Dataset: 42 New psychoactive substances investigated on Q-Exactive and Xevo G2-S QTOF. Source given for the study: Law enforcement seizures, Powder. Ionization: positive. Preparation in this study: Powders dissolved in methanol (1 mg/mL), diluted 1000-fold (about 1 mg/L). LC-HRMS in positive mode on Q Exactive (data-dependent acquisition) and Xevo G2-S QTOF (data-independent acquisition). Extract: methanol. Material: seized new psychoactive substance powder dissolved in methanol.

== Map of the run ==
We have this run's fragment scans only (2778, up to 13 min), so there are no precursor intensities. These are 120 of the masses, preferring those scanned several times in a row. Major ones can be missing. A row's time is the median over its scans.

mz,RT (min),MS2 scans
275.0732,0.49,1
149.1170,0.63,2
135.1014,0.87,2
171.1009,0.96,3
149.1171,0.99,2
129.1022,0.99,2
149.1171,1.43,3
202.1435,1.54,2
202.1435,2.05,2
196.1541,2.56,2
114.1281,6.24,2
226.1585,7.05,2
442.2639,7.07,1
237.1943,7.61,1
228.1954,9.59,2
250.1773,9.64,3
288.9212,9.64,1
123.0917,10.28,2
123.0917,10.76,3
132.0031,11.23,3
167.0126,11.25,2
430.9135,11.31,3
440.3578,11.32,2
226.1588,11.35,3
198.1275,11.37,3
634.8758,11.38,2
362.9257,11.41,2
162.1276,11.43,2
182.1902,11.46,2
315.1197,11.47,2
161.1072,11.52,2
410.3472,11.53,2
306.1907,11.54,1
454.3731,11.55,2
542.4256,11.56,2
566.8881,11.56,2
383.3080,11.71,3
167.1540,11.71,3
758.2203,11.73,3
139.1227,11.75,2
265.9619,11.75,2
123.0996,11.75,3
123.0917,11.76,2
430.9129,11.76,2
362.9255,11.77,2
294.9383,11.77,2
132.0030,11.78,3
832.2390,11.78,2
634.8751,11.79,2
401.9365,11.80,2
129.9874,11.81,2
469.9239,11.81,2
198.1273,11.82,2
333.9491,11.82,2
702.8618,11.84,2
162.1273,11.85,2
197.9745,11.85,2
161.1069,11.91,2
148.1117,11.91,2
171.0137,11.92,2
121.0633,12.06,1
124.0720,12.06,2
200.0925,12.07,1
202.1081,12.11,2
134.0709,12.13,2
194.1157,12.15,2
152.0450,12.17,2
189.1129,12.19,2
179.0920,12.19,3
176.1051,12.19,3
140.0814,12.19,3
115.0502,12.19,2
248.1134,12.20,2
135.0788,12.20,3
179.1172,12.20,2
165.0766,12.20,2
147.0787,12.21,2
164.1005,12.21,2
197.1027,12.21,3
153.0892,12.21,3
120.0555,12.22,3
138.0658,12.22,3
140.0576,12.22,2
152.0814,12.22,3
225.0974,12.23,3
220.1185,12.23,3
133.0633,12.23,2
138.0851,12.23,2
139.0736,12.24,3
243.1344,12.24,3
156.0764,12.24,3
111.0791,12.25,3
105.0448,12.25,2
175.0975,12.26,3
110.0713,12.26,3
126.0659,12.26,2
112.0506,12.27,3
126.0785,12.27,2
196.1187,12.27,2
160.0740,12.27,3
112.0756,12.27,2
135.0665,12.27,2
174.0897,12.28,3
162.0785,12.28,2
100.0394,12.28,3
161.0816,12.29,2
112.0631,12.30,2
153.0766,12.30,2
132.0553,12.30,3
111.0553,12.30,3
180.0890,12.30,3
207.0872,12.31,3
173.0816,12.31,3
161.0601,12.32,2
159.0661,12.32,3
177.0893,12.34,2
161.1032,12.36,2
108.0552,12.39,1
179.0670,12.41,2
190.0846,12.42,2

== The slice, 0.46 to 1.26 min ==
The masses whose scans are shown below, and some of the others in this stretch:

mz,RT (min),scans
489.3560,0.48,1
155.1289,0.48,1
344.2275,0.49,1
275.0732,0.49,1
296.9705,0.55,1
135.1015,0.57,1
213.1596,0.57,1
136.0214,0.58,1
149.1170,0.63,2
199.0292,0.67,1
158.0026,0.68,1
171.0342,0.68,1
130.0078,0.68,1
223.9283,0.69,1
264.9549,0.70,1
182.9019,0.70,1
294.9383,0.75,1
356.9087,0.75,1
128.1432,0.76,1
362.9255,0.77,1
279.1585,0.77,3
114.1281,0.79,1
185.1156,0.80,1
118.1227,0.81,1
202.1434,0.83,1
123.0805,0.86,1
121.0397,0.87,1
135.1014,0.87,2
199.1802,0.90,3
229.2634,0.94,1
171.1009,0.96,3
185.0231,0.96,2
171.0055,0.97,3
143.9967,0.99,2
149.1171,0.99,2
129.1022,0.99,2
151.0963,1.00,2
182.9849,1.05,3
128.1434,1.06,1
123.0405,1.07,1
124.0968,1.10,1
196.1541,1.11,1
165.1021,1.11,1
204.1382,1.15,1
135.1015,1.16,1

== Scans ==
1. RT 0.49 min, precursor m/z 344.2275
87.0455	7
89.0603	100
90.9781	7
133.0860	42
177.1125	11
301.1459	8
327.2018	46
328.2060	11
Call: [M+NH4]+ of C14H30O8: heptaethylene glycol, OCCOCCOCCOCCOCCOCCOCCO. Class: Organooxygen compounds.
Fragment ions: 87.0455: C4H7O2+ | 89.0603: C4H9O2+ from *CCOCCO | 133.0860: C6H13O3+ from *CCOCCOCCO | 177.1125: C8H17O4+ from *CCOCCOCCOCCO | 327.2018: C14H31O8+ loss of NH3
Ranked candidates for C14H30O8 [M+NH4]+: heptaethylene glycol, OCCOCCOCCOCCOCCOCCOCCO (0.95) | something else (0.05)

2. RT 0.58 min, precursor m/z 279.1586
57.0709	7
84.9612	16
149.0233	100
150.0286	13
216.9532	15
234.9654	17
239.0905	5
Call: Likely formula C16H22O4 ([M+H]+, ion C16H23O4+). Class: Benzene and substituted derivatives.
Fragment ions: 57.0709: C4H9+ | 149.0233: C8H5O3+ loss of C8H18O

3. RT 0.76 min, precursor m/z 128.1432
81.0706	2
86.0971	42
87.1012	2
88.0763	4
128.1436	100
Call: Tentative formulas, best first: C8H18N+ 0.72. If right, neutral C8H17N, [M+H]+. Precursor loses C3H6 to 86.0971. By mass alone: 86.0971 C5H12N+.

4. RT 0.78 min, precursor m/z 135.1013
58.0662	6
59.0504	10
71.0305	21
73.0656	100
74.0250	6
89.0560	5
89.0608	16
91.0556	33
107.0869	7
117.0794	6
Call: Likely formula C6H14O3 ([M+H]+, ion C6H15O3+). Class: Organooxygen compounds.
Fragment ions: 59.0504: C3H7O+ loss of C3H8O2 | 73.0656: C4H9O+ loss of C2H6O2 | 89.0608: C4H9O2+ loss of C2H6O
Ranked candidates for C6H14O3 [M+H]+: 2-(2-Ethoxyethoxy)ethanol, CCOCCOCCO (0.34) | Diglyme, COCCOCCOC (0.06) | something else (0.60)

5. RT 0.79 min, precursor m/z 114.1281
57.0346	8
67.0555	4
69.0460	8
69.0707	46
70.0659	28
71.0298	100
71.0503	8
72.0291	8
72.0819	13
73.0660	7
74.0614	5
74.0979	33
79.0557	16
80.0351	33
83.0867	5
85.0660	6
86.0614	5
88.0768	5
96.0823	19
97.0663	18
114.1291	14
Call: Likely formula C7H15N ([M+H]+, ion C7H16N+).

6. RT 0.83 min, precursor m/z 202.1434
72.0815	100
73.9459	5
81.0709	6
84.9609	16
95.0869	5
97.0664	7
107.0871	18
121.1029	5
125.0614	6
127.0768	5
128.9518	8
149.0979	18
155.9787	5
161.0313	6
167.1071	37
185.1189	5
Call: Composition C10H20NO3+; not identified further.
Fragment ions: 81.0709: C6H9+ loss of C4H11NO3 | 95.0869: C7H11+ loss of C3H9NO3 | 97.0664: C6H9O+ loss of C4H11NO2 | 107.0871: C8H11+ | 121.1029: C9H13+ | 125.0614: C7H9O2+ | 127.0768: C7H11O2+ loss of C3H9NO | 149.0979: C10H13O+ loss of 2 H2O + NH3 | 167.1071: C10H15O2+ loss of H2O + NH3 | 185.1189: C10H17O3+ loss of NH3

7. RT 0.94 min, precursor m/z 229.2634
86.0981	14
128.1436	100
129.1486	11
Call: Likely formula C14H32N2 ([M+H]+, ion C14H33N2+).
Fragment ions: 86.0981: C5H12N+ loss of C9H21N | 128.1436: C8H18N+ loss of C6H15N

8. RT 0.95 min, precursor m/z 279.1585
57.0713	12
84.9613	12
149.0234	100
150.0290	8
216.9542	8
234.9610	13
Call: Likely formula C16H22O4 ([M+H]+, ion C16H23O4+). Class: Benzene and substituted derivatives.
Fragment ions: 57.0713: C4H9+ | 149.0234: C8H5O3+ loss of C8H18O

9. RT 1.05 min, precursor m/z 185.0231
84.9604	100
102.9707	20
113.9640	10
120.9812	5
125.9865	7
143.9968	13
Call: Probably not a sample metabolite as such: calcium adduct ion, CaC6H8N3Na+.

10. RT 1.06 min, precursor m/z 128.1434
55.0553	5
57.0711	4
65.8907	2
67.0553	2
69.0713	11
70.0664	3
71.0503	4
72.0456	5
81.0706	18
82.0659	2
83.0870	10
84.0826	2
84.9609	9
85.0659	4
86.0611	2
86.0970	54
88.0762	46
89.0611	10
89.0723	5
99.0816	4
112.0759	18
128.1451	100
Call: Best ion formula, uncertain: C8H18N+.

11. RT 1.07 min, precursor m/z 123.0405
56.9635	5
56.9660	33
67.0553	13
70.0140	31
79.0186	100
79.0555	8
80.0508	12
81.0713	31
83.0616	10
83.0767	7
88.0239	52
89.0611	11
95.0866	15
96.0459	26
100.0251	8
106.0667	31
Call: Unassigned.

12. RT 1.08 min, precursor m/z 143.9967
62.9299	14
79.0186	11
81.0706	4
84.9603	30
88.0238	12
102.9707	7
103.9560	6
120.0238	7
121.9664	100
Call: Likely inorganic or metal-containing ion. A better scan would help confirm this.

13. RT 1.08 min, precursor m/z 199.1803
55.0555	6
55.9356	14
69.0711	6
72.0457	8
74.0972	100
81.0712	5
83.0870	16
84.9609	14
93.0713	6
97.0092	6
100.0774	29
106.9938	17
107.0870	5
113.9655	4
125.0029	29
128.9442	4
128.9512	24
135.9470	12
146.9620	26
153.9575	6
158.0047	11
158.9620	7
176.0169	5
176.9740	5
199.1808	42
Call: Likely formula C11H22N2O ([M+H]+, ion C11H23N2O+).

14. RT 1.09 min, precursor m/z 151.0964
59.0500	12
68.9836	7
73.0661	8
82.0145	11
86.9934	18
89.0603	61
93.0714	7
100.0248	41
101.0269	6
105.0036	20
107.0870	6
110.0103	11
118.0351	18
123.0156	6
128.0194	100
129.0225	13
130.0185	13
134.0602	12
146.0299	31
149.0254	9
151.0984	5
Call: Composition C6H15O4+; not identified further. Some main peaks are unassigned, so the spectrum may be mixed.

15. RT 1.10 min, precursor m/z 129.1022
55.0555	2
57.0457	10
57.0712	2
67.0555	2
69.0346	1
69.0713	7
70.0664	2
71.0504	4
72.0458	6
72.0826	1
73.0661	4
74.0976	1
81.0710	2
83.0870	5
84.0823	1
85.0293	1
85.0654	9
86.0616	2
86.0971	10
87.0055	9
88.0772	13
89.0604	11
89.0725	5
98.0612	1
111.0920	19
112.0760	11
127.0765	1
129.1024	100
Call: Composition C6H13N2O+; not identified further.
Fragment ions: 55.0555: C4H7+ loss of C2H6N2O | 57.0457: C2H5N2+ loss of C4H8O | 57.0712: C4H9+ loss of C2H4N2O | 67.0555: C5H7+ loss of CH6N2O | 69.0346: C4H5O+ loss of C2H8N2 | 69.0713: C5H9+ loss of CH4N2O | 70.0664: C4H8N+ loss of C2H5NO | 71.0504: C4H7O+ loss of C2H6N2 | 72.0458: C3H6NO+ loss of C3H7N | 73.0661: C4H9O+ loss of C2H4N2 | 74.0976: C4H12N+ loss of C2HNO | 84.0823: C5H10N+ loss of CH3NO | 85.0654: C5H9O+ loss of CH4N2 | 86.0616: C4H8NO+ loss of C2H5N | 86.0971: C5H12N+ loss of HNCO | 88.0772: C4H10NO+ loss of C2H3N | 89.0725: C3H9N2O+ loss of C3H4 | 98.0612: C5H8NO+ loss of CH5N | 111.0920: C6H11N2+ loss of H2O | 112.0760: C6H10NO+ loss of NH3 | 129.1024: C6H13N2O+ precursor

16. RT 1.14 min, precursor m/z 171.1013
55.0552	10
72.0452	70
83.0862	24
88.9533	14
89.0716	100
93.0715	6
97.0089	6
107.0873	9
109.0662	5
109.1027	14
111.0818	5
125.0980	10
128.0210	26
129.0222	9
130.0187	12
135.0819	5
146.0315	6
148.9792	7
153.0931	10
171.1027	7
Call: Composition C9H15O3+; not identified further. Another ion of the same compound would help confirm this. Some main peaks are unassigned, so the spectrum may be mixed.

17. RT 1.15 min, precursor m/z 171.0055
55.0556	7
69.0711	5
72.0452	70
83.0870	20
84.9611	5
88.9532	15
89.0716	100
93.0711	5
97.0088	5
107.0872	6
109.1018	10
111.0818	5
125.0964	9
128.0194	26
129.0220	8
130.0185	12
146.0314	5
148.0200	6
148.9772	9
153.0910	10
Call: No confident match or formula.

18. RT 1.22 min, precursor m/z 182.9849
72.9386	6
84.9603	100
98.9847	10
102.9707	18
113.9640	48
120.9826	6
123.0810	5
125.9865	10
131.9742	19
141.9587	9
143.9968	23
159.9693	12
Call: Likely inorganic or metal-containing ion.

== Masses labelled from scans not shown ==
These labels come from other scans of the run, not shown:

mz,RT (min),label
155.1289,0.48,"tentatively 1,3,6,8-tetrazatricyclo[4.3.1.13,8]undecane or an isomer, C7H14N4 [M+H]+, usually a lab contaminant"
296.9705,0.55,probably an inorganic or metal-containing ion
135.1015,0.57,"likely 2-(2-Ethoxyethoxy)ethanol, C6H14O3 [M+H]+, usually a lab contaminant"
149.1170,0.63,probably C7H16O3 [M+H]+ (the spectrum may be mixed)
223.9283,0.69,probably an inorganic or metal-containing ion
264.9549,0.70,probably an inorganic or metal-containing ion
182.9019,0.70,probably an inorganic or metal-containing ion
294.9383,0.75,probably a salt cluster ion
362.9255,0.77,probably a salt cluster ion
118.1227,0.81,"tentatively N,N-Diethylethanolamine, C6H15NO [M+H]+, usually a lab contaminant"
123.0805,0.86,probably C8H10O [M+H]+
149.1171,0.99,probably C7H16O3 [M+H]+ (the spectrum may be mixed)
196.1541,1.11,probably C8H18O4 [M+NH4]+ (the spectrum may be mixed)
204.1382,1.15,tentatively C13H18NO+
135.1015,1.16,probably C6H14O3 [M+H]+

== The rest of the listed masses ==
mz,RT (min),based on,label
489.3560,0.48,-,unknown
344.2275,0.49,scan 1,"heptaethylene glycol, C14H30O8 [M+NH4]+, usually a lab contaminant"
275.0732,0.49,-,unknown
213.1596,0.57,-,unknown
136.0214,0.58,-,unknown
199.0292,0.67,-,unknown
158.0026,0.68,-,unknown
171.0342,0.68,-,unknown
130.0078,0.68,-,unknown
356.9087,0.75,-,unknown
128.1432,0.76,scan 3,unknown
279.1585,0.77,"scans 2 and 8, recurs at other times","probably C16H22O4 [M+H]+ (perhaps background, or a peak's tail)"
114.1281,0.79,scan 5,probably C7H15N [M+H]+
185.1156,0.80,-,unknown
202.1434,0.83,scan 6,C10H20NO3+
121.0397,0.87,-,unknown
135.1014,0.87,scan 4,probably C6H14O3 [M+H]+
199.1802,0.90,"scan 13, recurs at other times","probably C11H22N2O [M+H]+ (perhaps background, or a peak's tail)"
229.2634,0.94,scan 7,probably C14H32N2 [M+H]+
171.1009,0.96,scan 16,probably C9H15O3+ (the spectrum may be mixed)
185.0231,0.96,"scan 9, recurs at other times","probably a calcium adduct ion (perhaps background, or a peak's tail)"
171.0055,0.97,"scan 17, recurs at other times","unknown (perhaps background, or a peak's tail)"
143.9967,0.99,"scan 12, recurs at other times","probably an inorganic or metal-containing ion (perhaps background, or a peak's tail)"
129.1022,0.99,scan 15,C6H13N2O+
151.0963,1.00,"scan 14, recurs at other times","probably C6H15O4+ (the spectrum may be mixed) (perhaps background, or a peak's tail)"
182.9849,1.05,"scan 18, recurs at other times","probably an inorganic or metal-containing ion (perhaps background, or a peak's tail)"
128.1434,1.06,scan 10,tentatively C8H18N+
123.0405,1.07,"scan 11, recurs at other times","unknown (perhaps background, or a peak's tail)"
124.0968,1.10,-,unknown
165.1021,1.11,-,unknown